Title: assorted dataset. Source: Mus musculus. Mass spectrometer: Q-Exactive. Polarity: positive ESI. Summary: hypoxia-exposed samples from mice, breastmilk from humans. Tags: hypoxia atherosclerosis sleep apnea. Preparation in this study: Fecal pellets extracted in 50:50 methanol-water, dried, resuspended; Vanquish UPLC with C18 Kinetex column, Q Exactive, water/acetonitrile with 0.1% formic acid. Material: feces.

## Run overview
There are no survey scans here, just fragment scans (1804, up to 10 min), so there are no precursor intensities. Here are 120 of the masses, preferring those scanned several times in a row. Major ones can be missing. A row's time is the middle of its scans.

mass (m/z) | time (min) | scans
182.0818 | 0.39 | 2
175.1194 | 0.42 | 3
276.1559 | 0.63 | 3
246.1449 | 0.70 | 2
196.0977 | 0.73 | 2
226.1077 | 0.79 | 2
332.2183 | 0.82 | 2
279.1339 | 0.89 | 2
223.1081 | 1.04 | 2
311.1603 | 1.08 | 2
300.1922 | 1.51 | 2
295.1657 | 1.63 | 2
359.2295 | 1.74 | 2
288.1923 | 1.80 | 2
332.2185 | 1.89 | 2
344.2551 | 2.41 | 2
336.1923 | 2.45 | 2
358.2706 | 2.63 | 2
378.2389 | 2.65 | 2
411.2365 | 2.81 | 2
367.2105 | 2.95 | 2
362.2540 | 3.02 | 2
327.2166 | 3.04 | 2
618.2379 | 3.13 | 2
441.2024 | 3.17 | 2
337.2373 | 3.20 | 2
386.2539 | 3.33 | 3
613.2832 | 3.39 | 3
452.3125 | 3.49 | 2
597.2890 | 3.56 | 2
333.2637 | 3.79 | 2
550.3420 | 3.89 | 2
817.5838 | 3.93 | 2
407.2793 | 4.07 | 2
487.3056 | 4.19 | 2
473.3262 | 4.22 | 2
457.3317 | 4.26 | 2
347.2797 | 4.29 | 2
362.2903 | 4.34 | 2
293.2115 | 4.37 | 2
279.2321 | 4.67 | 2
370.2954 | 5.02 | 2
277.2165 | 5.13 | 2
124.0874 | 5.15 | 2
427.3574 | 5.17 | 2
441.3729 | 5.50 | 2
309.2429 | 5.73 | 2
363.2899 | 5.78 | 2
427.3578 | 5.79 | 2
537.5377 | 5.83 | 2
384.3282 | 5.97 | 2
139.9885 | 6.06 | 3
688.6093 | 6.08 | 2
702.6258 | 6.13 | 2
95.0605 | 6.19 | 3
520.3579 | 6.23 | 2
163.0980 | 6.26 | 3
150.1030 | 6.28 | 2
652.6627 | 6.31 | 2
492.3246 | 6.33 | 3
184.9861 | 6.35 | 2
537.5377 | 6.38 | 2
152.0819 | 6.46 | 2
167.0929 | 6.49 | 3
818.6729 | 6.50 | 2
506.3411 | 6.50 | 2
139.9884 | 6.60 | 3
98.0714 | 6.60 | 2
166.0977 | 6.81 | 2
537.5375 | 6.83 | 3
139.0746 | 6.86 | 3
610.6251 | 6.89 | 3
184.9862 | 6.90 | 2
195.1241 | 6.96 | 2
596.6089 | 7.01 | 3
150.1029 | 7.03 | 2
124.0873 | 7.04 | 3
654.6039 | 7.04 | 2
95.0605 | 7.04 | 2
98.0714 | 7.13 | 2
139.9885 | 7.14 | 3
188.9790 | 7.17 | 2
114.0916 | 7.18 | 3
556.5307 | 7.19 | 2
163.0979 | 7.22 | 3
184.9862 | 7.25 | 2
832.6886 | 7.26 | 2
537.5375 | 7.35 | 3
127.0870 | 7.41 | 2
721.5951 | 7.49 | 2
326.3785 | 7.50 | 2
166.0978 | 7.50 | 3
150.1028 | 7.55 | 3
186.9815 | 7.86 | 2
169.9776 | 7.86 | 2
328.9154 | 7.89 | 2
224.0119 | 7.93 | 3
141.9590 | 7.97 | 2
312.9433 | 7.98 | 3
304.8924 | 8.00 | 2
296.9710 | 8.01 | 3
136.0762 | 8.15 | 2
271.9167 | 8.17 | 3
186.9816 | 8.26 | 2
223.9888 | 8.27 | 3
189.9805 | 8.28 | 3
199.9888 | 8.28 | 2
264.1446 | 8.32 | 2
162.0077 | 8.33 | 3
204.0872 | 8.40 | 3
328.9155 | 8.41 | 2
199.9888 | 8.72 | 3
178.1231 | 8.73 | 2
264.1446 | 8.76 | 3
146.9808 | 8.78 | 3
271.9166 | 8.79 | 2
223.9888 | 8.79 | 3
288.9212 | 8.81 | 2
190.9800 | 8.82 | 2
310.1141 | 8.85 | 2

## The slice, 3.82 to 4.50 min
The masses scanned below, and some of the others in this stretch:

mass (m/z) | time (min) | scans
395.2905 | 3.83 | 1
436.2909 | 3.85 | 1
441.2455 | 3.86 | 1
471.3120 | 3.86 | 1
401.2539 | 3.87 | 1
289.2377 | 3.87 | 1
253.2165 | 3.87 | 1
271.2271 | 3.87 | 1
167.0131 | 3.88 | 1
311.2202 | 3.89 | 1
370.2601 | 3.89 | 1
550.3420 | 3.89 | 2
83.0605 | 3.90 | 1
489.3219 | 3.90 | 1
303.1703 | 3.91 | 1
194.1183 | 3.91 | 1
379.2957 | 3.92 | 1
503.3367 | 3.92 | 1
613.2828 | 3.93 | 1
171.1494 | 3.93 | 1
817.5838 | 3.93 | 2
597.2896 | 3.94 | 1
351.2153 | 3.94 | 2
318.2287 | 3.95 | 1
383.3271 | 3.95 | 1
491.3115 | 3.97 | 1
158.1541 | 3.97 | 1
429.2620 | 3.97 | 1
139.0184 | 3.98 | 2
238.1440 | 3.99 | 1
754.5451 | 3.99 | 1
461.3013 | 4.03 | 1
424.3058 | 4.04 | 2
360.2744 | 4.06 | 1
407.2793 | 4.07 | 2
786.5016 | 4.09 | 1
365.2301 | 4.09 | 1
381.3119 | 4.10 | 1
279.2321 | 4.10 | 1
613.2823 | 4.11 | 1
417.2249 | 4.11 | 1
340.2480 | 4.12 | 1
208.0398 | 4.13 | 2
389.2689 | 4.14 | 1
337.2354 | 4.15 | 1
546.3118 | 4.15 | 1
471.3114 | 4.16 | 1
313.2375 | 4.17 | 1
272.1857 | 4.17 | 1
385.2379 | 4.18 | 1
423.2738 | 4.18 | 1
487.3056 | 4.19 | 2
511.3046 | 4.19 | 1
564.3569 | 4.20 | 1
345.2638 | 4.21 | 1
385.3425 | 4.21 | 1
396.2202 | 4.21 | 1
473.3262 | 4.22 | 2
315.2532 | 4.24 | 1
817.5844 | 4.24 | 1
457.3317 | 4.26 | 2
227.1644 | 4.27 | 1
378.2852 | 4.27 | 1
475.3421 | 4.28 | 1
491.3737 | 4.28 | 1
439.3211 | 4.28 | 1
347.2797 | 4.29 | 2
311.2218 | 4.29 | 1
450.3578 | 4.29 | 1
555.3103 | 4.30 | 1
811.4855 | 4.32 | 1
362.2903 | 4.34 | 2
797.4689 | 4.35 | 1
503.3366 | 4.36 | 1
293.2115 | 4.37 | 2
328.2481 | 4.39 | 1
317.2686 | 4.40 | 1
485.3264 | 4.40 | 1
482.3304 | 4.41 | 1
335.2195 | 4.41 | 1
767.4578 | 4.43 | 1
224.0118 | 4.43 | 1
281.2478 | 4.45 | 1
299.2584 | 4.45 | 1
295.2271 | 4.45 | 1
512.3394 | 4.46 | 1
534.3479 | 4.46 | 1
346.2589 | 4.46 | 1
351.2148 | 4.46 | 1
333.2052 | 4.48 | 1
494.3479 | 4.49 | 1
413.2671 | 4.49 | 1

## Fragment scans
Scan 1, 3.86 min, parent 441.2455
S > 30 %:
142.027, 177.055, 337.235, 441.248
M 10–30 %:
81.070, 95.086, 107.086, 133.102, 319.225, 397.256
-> Precursor loses CO2 to 397.256. Small ions: 133.102 C10H13+, 107.086 C8H11+, 95.086 C7H11+, 81.070 C6H9+.

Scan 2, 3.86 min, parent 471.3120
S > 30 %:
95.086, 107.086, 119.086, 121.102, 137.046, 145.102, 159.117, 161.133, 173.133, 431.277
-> Small ions: 173.133 C13H17+, 161.133 C12H17+, 159.117 C12H15+, 145.102 C11H13+, 137.046 C5H5N4O+, 121.102 C9H13+, 119.086 C9H11+, 107.086 C8H11+, 95.086 C7H11+.

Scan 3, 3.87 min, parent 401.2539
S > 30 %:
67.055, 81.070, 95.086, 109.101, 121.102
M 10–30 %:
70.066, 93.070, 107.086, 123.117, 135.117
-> Small ions: 135.117 C10H15+, 123.117 C9H15+, 121.102 C9H13+, 109.101 C8H13+, 107.086 C8H11+, 95.086 C7H11+, 93.070 C7H9+, 81.070 C6H9+, 70.066 C4H8N+, 67.055 C5H7+. Commonly read as 70.066 (proline immonium), though other structures fit.

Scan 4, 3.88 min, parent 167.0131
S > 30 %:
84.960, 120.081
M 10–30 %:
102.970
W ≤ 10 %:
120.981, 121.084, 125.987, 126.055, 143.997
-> Likely calcium adduct ion: CaC5H7N2O2+. Estimated probability 0.86.

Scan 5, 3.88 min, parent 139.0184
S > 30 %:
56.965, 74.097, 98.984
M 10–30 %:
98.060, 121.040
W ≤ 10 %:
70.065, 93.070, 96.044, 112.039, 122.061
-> Reads as inorganic or metal-containing ion. This scan alone may not settle the call. Estimated probability 0.78.

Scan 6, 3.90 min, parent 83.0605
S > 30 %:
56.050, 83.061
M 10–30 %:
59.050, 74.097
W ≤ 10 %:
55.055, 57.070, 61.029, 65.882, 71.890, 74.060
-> Tentatively Fomepizole, Cc1cn[nH]c1 (C4H6N2, [M+H]+). Estimated probability 0.62. Likely class: Azoles.
Assigned peaks:
  m/z 56.050 C3H6N+
  m/z 83.061 precursor
Ranked candidates for C4H6N2 [M+H]+:
  Fomepizole, Cc1cn[nH]c1, p=0.62
  4-methylimidazole, Cc1cnc[nH]1, p=0.06
  none of these, p=0.32

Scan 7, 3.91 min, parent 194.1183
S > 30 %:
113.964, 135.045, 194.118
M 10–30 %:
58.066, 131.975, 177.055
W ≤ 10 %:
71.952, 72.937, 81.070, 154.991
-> Best ion formula, uncertain: C11H16NO2+.

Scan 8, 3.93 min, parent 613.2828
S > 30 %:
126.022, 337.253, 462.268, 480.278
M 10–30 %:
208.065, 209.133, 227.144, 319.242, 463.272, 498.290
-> The ion is C26H49N2O10S2+. Estimated probability 0.99. Likely class: Steroids and steroid derivatives.
Assigned peaks:
  m/z 126.022 C2H8NO3S+
  m/z 208.065 C7H14NO4S+
  m/z 227.144 C16H19O+

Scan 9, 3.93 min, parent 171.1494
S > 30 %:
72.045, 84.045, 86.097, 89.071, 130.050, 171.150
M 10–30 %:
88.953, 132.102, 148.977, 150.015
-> Ion C9H19N2O+, likely [M+H]+ of C9H18N2O; structure open. This scan alone may not settle the call. Estimated probability 0.90.
Assigned peaks:
  m/z 72.045 C3H6NO+
  m/z 84.045 C4H6NO+
  m/z 86.097 C5H12N+
  m/z 89.071 C3H9N2O+
  m/z 171.150 precursor

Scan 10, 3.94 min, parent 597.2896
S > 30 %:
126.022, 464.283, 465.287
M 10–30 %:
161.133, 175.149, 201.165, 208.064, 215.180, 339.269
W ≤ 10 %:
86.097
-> The ion is C26H49N2O9S2+. Estimated probability 0.99.
Assigned peaks:
  m/z 86.097 C5H12N+
  m/z 126.022 C2H8NO3S+
  m/z 161.133 C12H17+
  m/z 175.149 C13H19+
  m/z 201.165 C15H21+
  m/z 208.064 C7H14NO4S+
  m/z 215.180 C16H23+
  m/z 339.269 C24H35O+

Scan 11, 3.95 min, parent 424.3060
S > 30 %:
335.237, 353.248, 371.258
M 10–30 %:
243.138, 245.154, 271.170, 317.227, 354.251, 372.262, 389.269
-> [M+NH4]+ of C24H38O5; probably 3-alpha-7-beta-12-keto, CC(CCC(=O)O)C1CCC2C3C(O)CC4CC(O)CCC4(C)C3CC(=O)C12C or a near isomer. Estimated probability 0.83. Likely class: Steroids and steroid derivatives.
Assigned peaks:
  m/z 335.237 C24H31O+
  m/z 353.248 C24H33O2+
  m/z 371.258 C24H35O3+
  m/z 389.269 C24H37O4+
Ranked candidates for C24H38O5 [M+NH4]+:
  3-alpha-7-beta-12-keto, CC(CCC(=O)O)C1CCC2C3C(O)CC4CC(O)CCC4(C)C3CC(=O)C12C, p=0.45
  CC(CCC(=O)O)C1CCC2C3C(=O)C(O)C4CC(O)CCC4(C)C3CCC12C, p=0.05
  3alpha,12beta-Dihydroxy-11-oxo-5beta-cholan-24-oic Acid, CC(CCC(=O)O)C1CCC2C3CCC4CC(O)CCC4(C)C3C(=O)C(O)C12C, p=0.04
  CC(CCC(=O)O)C1CCC2C3OC(=O)CC4CC(O)CCC4(C)C3CCC12C, p=0.03
  CC(CCC(=O)O)C1CC(=O)C2C3CCC4CC(O)CCC4(C)C3CC(O)C12C, p=0.03
  none of these, p=0.40

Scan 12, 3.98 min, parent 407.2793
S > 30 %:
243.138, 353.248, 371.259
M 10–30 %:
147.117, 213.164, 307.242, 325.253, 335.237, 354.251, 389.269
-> Appears at about the same time as scan 11, and together they fit one molecule, C24H38O5, as [M+NH4]+ there and [M+H]+ here. 3-alpha-7-beta-12-keto, C24H38O5, [M+H]+, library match (level 2). SMILES CC(CCC(=O)O)C1CCC2C3C(O)CC4CC(O)CCC4(C)C3CC(=O)C12C.
Assigned peaks:
  m/z 147.117 C11H15+
  m/z 213.164 C16H21+
  m/z 307.242 C23H31+
  m/z 325.253 C23H33O+
  m/z 335.237 C24H31O+
  m/z 353.248 C24H33O2+
  m/z 371.259 C24H35O3+
  m/z 389.269 C24H37O4+

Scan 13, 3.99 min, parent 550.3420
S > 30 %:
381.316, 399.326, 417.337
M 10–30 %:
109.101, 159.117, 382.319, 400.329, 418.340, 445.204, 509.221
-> Ion C27H52NO8S+, likely [M+NH4]+ of C27H48O8S; structure open.

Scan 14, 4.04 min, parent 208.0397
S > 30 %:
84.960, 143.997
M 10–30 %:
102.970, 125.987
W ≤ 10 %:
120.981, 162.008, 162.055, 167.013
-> Likely calcium adduct ion: CaC7H10N3O2+. Estimated probability 0.80.

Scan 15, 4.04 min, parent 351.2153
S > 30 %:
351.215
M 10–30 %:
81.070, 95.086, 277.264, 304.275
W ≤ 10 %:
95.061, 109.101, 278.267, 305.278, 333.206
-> Precursor loses H2O to 333.206. Small ions: 109.101 C8H13+, 95.086 C7H11+, 95.061 C5H7N2+, 81.070 C6H9+.

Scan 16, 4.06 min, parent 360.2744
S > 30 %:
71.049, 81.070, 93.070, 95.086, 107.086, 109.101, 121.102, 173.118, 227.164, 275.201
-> The ion is C19H38NO5+. Estimated probability 1.00. Likely class: Fatty Acyls.
Assigned peaks:
  m/z 71.049 C4H7O+
  m/z 81.070 C6H9+
  m/z 93.070 C7H9+
  m/z 95.086 C7H11+
  m/z 107.086 C8H11+
  m/z 109.101 C8H13+
  m/z 121.102 C9H13+
  m/z 173.118 C9H17O3+
  m/z 227.164 C13H23O3+
  m/z 275.201 C18H27O2+

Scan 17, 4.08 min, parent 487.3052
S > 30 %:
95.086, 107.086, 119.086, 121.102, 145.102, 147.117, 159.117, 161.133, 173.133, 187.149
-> Best ion formula, uncertain: C29H43O6+. This scan alone may not settle the call. Estimated probability 0.72.
Assigned peaks:
  m/z 95.086 C7H11+
  m/z 107.086 C8H11+
  m/z 119.086 C9H11+
  m/z 121.102 C9H13+
  m/z 145.102 C11H13+
  m/z 147.117 C11H15+
  m/z 159.117 C12H15+
  m/z 161.133 C12H17+
  m/z 173.133 C13H17+
  m/z 187.149 C14H19+

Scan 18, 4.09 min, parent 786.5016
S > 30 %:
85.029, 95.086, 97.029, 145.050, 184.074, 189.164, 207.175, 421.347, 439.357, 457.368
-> Small ions: 145.050 C6H9O4+, 97.029 C5H5O2+, 95.086 C7H11+, 85.029 C4H5O2+.

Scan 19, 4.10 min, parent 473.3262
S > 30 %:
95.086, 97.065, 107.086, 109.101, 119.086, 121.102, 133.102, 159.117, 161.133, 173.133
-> The ion is C29H45O5+. Estimated probability 1.00.
Assigned peaks:
  m/z 95.086 C7H11+
  m/z 97.065 C6H9O+
  m/z 107.086 C8H11+
  m/z 109.101 C8H13+
  m/z 119.086 C9H11+
  m/z 121.102 C9H13+
  m/z 133.102 C10H13+
  m/z 159.117 C12H15+
  m/z 161.133 C12H17+
  m/z 173.133 C13H17+

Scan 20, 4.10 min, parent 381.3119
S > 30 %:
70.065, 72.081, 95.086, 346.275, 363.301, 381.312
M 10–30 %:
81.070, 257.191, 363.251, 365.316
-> The ion is C22H41N2O3+. Estimated probability 0.92.
Assigned peaks:
  m/z 70.065 C4H8N+
  m/z 72.081 C4H10N+
  m/z 81.070 C6H9+
  m/z 95.086 C7H11+
  m/z 346.275 C22H36NO2+
  m/z 363.301 C22H39N2O2+
  m/z 381.312 precursor

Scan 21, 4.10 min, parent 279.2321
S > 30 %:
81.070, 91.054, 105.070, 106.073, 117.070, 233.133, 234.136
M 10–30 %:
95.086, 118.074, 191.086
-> Small ions: 105.070 C8H9+, 95.086 C7H11+, 91.054 C7H7+, 81.070 C6H9+. Commonly read as 91.054 (benzyl or tropylium), though other structures fit.

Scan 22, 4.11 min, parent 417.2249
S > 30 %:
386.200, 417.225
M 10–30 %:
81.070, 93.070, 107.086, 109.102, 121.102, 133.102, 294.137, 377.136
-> Small ions: 133.102 C10H13+, 121.102 C9H13+, 109.102 C8H13+, 107.086 C8H11+, 93.070 C7H9+, 81.070 C6H9+.

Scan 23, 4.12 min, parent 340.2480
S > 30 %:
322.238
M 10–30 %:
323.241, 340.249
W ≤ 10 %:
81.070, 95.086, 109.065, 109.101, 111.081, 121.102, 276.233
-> Ion C19H34NO4+, likely [M+H]+ of C19H33NO4; structure open. Estimated probability 0.90.
Assigned peaks:
  m/z 81.070 C6H9+
  m/z 95.086 C7H11+
  m/z 109.065 C7H9O+
  m/z 109.101 C8H13+
  m/z 111.081 C7H11O+
  m/z 322.238 C19H32NO3+
  m/z 340.249 precursor

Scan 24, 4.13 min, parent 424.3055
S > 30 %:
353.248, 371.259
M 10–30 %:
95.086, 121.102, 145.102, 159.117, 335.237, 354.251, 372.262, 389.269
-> The ion is C24H42NO5+. Estimated probability 1.00. Likely class: Steroids and steroid derivatives.
Assigned peaks:
  m/z 95.086 C7H11+
  m/z 121.102 C9H13+
  m/z 145.102 C11H13+
  m/z 159.117 C12H15+
  m/z 335.237 C24H31O+
  m/z 353.248 C24H33O2+
  m/z 371.259 C24H35O3+
  m/z 389.269 C24H37O4+

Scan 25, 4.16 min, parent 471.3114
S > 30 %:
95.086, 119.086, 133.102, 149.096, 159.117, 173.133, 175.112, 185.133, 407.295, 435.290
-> Ion C29H43O5+, likely [M+H]+ of C29H42O5; structure open. Estimated probability 0.90.
Assigned peaks:
  m/z 95.086 C7H11+
  m/z 119.086 C9H11+
  m/z 133.102 C10H13+
  m/z 149.096 C10H13O+
  m/z 159.117 C12H15+
  m/z 173.133 C13H17+
  m/z 175.112 C12H15O+
  m/z 185.133 C14H17+
  m/z 407.295 C28H39O2+
  m/z 435.290 C29H39O3+

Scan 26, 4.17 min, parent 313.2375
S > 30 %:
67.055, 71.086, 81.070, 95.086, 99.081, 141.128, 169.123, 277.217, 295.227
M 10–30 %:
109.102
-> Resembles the [M+H]+ spectrum of FA 18:2;O (m/z 297.2424); the precursor differs by +O. That gives C18H32O4 ([M+H]+). The formula is firmer than the structure.
Assigned peaks:
  m/z 67.055 C5H7+
  m/z 71.086 C5H11+
  m/z 81.070 C6H9+
  m/z 95.086 C7H11+
  m/z 99.081 C6H11O+
  m/z 109.102 C8H13+
  m/z 169.123 C10H17O2+
  m/z 277.217 C18H29O2+
  m/z 295.227 C18H31O3+

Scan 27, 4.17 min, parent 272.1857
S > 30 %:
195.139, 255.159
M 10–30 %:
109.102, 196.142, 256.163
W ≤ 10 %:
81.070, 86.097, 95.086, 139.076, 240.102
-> The ion is C14H26NO4+. Estimated probability 1.00.
Assigned peaks:
  m/z 81.070 C6H9+
  m/z 95.086 C7H11+
  m/z 109.102 C8H13+
  m/z 139.076 C8H11O2+
  m/z 195.139 C12H19O2+
  m/z 255.159 C14H23O4+

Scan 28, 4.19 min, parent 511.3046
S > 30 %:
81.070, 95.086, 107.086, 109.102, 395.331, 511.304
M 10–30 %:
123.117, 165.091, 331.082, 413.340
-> Small ions: 123.117 C9H15+, 109.102 C8H13+, 107.086 C8H11+, 95.086 C7H11+, 81.070 C6H9+.

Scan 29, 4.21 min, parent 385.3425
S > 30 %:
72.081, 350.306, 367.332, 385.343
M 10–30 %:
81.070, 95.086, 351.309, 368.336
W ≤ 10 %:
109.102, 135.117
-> Ion C22H45N2O3+, likely [M+H]+ of C22H44N2O3; structure open. Estimated probability 0.98.
Assigned peaks:
  m/z 72.081 C4H10N+
  m/z 81.070 C6H9+
  m/z 95.086 C7H11+
  m/z 109.102 C8H13+
  m/z 135.117 C10H15+
  m/z 350.306 C22H40NO2+
  m/z 367.332 C22H43N2O2+
  m/z 385.343 precursor

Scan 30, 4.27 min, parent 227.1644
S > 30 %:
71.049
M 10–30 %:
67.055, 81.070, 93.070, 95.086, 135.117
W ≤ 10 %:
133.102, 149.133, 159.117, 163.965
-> The ion is C13H23O3+. Estimated probability 1.00.
Assigned peaks:
  m/z 67.055 C5H7+
  m/z 71.049 C4H7O+
  m/z 81.070 C6H9+
  m/z 93.070 C7H9+
  m/z 95.086 C7H11+
  m/z 133.102 C10H13+
  m/z 135.117 C10H15+
  m/z 149.133 C11H17+
  m/z 159.117 C12H15+

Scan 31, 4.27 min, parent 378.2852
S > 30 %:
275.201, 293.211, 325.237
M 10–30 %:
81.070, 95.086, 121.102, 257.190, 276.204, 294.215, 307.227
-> Ion C19H40NO6+, likely [M+NH4]+ of C19H36O6; structure open. Estimated probability 0.99. Likely class: Fatty Acyls.
Assigned peaks:
  m/z 81.070 C6H9+
  m/z 95.086 C7H11+
  m/z 121.102 C9H13+
  m/z 275.201 C18H27O2+
  m/z 293.211 C18H29O3+
  m/z 307.227 C19H31O3+
  m/z 325.237 C19H33O4+

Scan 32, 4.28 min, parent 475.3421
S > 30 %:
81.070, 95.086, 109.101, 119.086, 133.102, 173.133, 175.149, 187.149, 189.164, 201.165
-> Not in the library, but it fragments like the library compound (CC(C(O)C=CC(C)(C)O)C1CCC2(C)C3C(=O)C=C4C(CCC(O)C4(C)C)C3(C)CCC12C) offset by +1.9793 = +O -CH2. Formula C29H46O5, [M+H]+. The formula is firmer than the structure.
Assigned peaks:
  m/z 81.070 C6H9+
  m/z 95.086 C7H11+
  m/z 109.101 C8H13+
  m/z 119.086 C9H11+
  m/z 133.102 C10H13+
  m/z 173.133 C13H17+
  m/z 175.149 C13H19+
  m/z 187.149 C14H19+
  m/z 189.164 C14H21+
  m/z 201.165 C15H21+

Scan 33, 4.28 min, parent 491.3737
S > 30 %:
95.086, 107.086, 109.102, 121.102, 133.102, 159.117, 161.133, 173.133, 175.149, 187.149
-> The ion is C30H51O5+. Estimated probability 1.00. Likely class: Prenol lipids.
Assigned peaks:
  m/z 95.086 C7H11+
  m/z 107.086 C8H11+
  m/z 109.102 C8H13+
  m/z 121.102 C9H13+
  m/z 133.102 C10H13+
  m/z 159.117 C12H15+
  m/z 161.133 C12H17+
  m/z 173.133 C13H17+
  m/z 175.149 C13H19+
  m/z 187.149 C14H19+

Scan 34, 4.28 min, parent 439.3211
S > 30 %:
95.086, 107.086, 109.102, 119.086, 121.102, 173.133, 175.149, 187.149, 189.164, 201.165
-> Comes out with scan 32, and the two masses fit one molecule, C29H46O5, as [M+H]+ there and [M+H-2H2O]+ here. The ion is then C29H43O3+.
Assigned peaks:
  m/z 95.086 C7H11+
  m/z 107.086 C8H11+
  m/z 109.102 C8H13+
  m/z 119.086 C9H11+
  m/z 121.102 C9H13+
  m/z 173.133 C13H17+
  m/z 175.149 C13H19+
  m/z 187.149 C14H19+
  m/z 189.164 C14H21+
  m/z 201.165 C15H21+

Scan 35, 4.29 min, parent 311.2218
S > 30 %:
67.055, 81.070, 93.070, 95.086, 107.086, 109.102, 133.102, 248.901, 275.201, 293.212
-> The ion is C18H31O4+. Estimated probability 1.00.
Assigned peaks:
  m/z 67.055 C5H7+
  m/z 81.070 C6H9+
  m/z 93.070 C7H9+
  m/z 95.086 C7H11+
  m/z 107.086 C8H11+
  m/z 109.102 C8H13+
  m/z 133.102 C10H13+
  m/z 275.201 C18H27O2+
  m/z 293.212 C18H29O3+

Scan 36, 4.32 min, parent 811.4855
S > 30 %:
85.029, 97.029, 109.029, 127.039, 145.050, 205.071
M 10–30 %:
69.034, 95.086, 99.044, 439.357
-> Ion C43H71O14+, likely [M+H]+ of C43H70O14; structure open. Estimated probability 0.99. Likely class: Prenol lipids.
Assigned peaks:
  m/z 69.034 C4H5O+
  m/z 85.029 C4H5O2+
  m/z 95.086 C7H11+
  m/z 97.029 C5H5O2+
  m/z 99.044 C5H7O2+
  m/z 109.029 C6H5O2+
  m/z 127.039 C6H7O3+
  m/z 145.050 C6H9O4+
  m/z 205.071 C8H13O6+
  m/z 439.357 C30H47O2+

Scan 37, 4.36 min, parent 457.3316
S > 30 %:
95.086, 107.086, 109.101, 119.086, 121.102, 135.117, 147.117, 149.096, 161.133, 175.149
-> Elutes with scan 32, and the two masses fit one molecule, C29H46O5, as [M+H]+ there and [M+H-H2O]+ here. The ion is then C29H45O4+.
Assigned peaks:
  m/z 95.086 C7H11+
  m/z 107.086 C8H11+
  m/z 109.101 C8H13+
  m/z 119.086 C9H11+
  m/z 121.102 C9H13+
  m/z 135.117 C10H15+
  m/z 147.117 C11H15+
  m/z 149.096 C10H13O+
  m/z 161.133 C12H17+
  m/z 175.149 C13H19+

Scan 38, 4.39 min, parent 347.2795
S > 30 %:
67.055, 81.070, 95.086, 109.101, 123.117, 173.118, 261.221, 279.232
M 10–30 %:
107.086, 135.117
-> Ion C19H39O5+, likely [M+H]+ of C19H38O5; structure open. Estimated probability 0.97. Likely class: Fatty Acyls.
Assigned peaks:
  m/z 67.055 C5H7+
  m/z 81.070 C6H9+
  m/z 95.086 C7H11+
  m/z 107.086 C8H11+
  m/z 109.101 C8H13+
  m/z 123.117 C9H15+
  m/z 135.117 C10H15+
  m/z 173.118 C9H17O3+
  m/z 261.221 C18H29O+
  m/z 279.232 C18H31O2+
Ranked candidates for C19H38O5 [M+H]+:
  methyl 9,10,18-trihydroxyoctadecanoate, COC(=O)CCCCCCCC(O)C(O)CCCCCCCCO, p=0.04
  9,18-dihydroxy-10-methoxyoctadecanoic acid, COC(CCCCCCCCO)C(O)CCCCCCCC(=O)O, p=0.04
  10,18-dihydroxy-9-methoxyoctadecanoic acid, COC(CCCCCCCC(=O)O)C(O)CCCCCCCCO, p=0.04
  none of these, p=0.88

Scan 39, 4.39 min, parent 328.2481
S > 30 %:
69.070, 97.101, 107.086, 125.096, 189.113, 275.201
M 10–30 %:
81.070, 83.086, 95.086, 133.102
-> Ion C18H34NO4+, likely [M+NH4]+ of C18H30O4; structure open. Estimated probability 0.96.
Assigned peaks:
  m/z 69.070 C5H9+
  m/z 81.070 C6H9+
  m/z 83.086 C6H11+
  m/z 95.086 C7H11+
  m/z 97.101 C7H13+
  m/z 107.086 C8H11+
  m/z 125.096 C8H13O+
  m/z 133.102 C10H13+
  m/z 189.113 C9H17O4+
  m/z 275.201 C18H27O2+

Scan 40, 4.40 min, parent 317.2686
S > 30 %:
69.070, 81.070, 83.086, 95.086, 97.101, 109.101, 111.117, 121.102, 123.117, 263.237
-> Ion C18H37O4+, likely [M+H]+ of C18H36O4; structure open. Estimated probability 0.96.
Assigned peaks:
  m/z 69.070 C5H9+
  m/z 81.070 C6H9+
  m/z 83.086 C6H11+
  m/z 95.086 C7H11+
  m/z 97.101 C7H13+
  m/z 109.101 C8H13+
  m/z 111.117 C8H15+
  m/z 121.102 C9H13+
  m/z 123.117 C9H15+
  m/z 263.237 C18H31O+

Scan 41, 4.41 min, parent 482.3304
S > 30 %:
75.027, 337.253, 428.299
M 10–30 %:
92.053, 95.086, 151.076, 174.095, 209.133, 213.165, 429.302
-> Ion C27H48NO4S+, likely [M+H]+ of C27H47NO4S; structure open. Estimated probability 0.95. Likely class: Steroids and steroid derivatives.
Assigned peaks:
  m/z 75.027 C3H7S+
  m/z 92.053 C3H10NS+
  m/z 95.086 C7H11+
  m/z 151.076 C9H11O2+
  m/z 174.095 C8H16NOS+
  m/z 209.133 C16H17+
  m/z 213.165 C16H21+
  m/z 337.253 C24H33O+
  m/z 428.299 C27H42NOS+
Ranked candidates for C27H47NO4S [M+H]+:
  CSCCNC(=O)CCC(C)C1CCC2C3C(O)CC4CC(O)CCC4(C)C3CC(O)C12C, p=0.45
  CSCCNC(=O)CCC(C)C1CCC2C3C(O)C(O)C4CC(O)CCC4(C)C3CCC12C, p=0.14
  CSCCNC(=O)CCC(C)C1C(O)CC2C3C(O)CC4CC(O)CCC4(C)C3CCC21C (in silico), p=0.03
  none of these, p=0.38

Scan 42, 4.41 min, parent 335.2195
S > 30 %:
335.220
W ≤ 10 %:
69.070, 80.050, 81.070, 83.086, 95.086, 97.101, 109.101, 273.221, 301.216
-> The ion is C18H32NaO4+. This ion alone may not settle the call. Estimated probability 0.98.
Assigned peaks:
  m/z 69.070 C5H9+
  m/z 81.070 C6H9+
  m/z 83.086 C6H11+
  m/z 95.086 C7H11+
  m/z 97.101 C7H13+
  m/z 109.101 C8H13+
  m/z 335.220 precursor

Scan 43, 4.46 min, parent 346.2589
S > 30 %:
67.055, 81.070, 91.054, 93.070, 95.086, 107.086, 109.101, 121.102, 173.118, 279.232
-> The ion is C18H36NO5+. Estimated probability 1.00.
Assigned peaks:
  m/z 67.055 C5H7+
  m/z 81.070 C6H9+
  m/z 91.054 C7H7+
  m/z 93.070 C7H9+
  m/z 95.086 C7H11+
  m/z 107.086 C8H11+
  m/z 109.101 C8H13+
  m/z 121.102 C9H13+
  m/z 173.118 C9H17O3+

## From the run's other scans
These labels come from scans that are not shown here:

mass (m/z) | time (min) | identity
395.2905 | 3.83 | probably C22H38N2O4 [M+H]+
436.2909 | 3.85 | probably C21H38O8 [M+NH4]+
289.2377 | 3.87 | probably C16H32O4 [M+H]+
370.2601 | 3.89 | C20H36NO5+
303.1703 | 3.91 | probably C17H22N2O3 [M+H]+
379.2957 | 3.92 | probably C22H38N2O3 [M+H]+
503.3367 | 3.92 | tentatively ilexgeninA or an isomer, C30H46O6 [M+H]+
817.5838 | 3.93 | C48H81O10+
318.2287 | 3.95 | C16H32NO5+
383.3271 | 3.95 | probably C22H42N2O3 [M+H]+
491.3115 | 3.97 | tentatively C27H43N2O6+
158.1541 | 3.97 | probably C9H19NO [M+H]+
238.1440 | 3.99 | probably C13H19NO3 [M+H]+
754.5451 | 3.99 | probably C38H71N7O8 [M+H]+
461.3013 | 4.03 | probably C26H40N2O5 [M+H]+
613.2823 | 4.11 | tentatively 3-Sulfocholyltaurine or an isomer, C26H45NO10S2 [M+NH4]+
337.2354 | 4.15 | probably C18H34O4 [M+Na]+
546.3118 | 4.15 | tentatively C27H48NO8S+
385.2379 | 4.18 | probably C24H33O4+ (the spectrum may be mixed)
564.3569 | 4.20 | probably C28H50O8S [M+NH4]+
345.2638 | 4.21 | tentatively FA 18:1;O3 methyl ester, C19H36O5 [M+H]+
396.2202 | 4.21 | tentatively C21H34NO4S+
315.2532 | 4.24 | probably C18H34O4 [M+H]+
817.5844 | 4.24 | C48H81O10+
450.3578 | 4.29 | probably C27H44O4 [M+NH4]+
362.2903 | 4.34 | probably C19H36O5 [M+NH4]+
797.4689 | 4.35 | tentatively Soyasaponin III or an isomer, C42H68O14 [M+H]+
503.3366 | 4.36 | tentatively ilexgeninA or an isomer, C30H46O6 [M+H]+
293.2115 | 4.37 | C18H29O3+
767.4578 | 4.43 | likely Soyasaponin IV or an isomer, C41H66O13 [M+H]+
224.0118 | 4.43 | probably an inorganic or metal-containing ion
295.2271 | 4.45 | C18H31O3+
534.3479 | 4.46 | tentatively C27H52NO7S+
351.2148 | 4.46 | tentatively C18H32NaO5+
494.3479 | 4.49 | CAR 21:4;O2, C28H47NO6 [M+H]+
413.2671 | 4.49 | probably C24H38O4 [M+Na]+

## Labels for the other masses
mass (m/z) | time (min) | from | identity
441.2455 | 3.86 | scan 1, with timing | probably [M+Na]+ of the molecule that gives 436.2909 (C21H38O8)
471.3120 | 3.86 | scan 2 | not assigned
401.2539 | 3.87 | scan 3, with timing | probably [M+H-H2O]+ of the molecule that gives 436.2909 (C21H38O8)
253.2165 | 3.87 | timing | probably [M+H-2H2O]+ of the molecule that gives 289.2377 (C16H32O4)
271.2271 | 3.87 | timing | probably [M+H-H2O]+ of the molecule that gives 289.2377 (C16H32O4)
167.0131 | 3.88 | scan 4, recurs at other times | probably a calcium adduct ion (perhaps background, or a peak's tail)
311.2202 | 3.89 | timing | probably [M+Na]+ of the molecule that gives 289.2377 (C16H32O4)
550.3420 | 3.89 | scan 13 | probably C27H48O8S [M+NH4]+
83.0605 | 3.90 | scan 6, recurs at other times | tentatively Fomepizole, C4H6N2 [M+H]+ (perhaps background, or a peak's tail)
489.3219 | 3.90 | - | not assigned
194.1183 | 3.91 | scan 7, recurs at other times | tentatively C11H16NO2+ (perhaps background, or a peak's tail)
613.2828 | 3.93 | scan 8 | C26H49N2O10S2+
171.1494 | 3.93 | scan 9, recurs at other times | probably C9H18N2O [M+H]+ (perhaps background, or a peak's tail)
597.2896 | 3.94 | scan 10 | C26H49N2O9S2+
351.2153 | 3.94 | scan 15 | not assigned
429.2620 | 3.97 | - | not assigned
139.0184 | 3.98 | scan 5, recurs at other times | probably an inorganic or metal-containing ion (perhaps background, or a peak's tail)
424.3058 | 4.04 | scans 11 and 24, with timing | probably [M+NH4]+ of the molecule that gives 407.2793 (putatively 3-alpha-7-beta-12-keto)
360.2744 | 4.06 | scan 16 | C19H38NO5+
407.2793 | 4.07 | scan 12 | putatively 3-alpha-7-beta-12-keto, C24H38O5 [M+H]+
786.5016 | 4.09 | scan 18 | not assigned
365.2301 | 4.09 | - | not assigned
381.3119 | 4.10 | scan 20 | C22H41N2O3+
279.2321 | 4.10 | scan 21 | not assigned
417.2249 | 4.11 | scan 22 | not assigned
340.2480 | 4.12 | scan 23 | probably C19H33NO4 [M+H]+
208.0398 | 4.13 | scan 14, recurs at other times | probably a calcium adduct ion (perhaps background, or a peak's tail)
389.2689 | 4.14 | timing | probably [M+H-H2O]+ of the molecule that gives 407.2793 (putatively 3-alpha-7-beta-12-keto)
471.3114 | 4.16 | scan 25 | probably C29H42O5 [M+H]+
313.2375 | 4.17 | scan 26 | probably C18H32O4 [M+H]+
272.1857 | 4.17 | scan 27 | C14H26NO4+
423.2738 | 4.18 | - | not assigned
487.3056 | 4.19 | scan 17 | tentatively C29H43O6+
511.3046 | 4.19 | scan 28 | not assigned
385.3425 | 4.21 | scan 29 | probably C22H44N2O3 [M+H]+
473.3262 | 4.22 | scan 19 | C29H45O5+
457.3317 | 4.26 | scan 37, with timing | probably [M+H-H2O]+ of the molecule that gives 475.3421 (C29H46O5)
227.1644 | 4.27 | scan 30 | C13H23O3+
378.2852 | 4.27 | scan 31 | probably C19H36O6 [M+NH4]+
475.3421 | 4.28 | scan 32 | probably C29H46O5 [M+H]+
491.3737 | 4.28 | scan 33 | C30H51O5+
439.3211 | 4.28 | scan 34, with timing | probably [M+H-2H2O]+ of the molecule that gives 475.3421 (C29H46O5)
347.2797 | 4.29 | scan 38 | probably C19H38O5 [M+H]+
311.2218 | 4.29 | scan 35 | C18H31O4+
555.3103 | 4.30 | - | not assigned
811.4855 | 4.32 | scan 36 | probably C43H70O14 [M+H]+
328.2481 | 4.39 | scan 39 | probably C18H30O4 [M+NH4]+
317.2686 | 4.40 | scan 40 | probably C18H36O4 [M+H]+
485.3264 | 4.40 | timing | probably [M+H-H2O]+ of the molecule that gives 503.3366 (tentatively ilexgeninA or an isomer)
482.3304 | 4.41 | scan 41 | probably C27H47NO4S [M+H]+
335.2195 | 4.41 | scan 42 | probably C18H32NaO4+
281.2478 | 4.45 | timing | probably [M+H-2H2O]+ of the molecule that gives 317.2686 (C18H36O4)
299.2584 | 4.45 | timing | probably [M+H-H2O]+ of the molecule that gives 317.2686 (C18H36O4)
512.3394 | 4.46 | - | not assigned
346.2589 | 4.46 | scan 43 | C18H36NO5+
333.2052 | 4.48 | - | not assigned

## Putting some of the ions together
- At 3.85 min, 3 masses probably come from one molecule, C21H38O8: 436.2909 [M+NH4]+, 441.2455 [M+Na]+ and 401.2539 [M+H-H2O]+.
- At 3.87 min, 4 masses probably come from one molecule, C16H32O4: 289.2377 [M+H]+, 311.2202 [M+Na]+, 271.2271 [M+H-H2O]+ and 253.2165 [M+H-2H2O]+.
- At 4.07 min, 3 masses probably come from one molecule, putatively 3-alpha-7-beta-12-keto (C24H38O5): 407.2793 [M+H]+, 424.3058 [M+NH4]+ and 389.2689 [M+H-H2O]+.
- At 4.28 min, 3 masses probably come from one molecule, C29H46O5: 475.3421 [M+H]+, 457.3317 [M+H-H2O]+ and 439.3211 [M+H-2H2O]+.
- At 4.36 min, 2 masses probably come from one molecule, tentatively ilexgeninA or an isomer (C30H46O6): 503.3366 [M+H]+ and 485.3264 [M+H-H2O]+.
- At 4.40 min, 3 masses probably come from one molecule, C18H36O4: 317.2686 [M+H]+, 299.2584 [M+H-H2O]+ and 281.2478 [M+H-2H2O]+.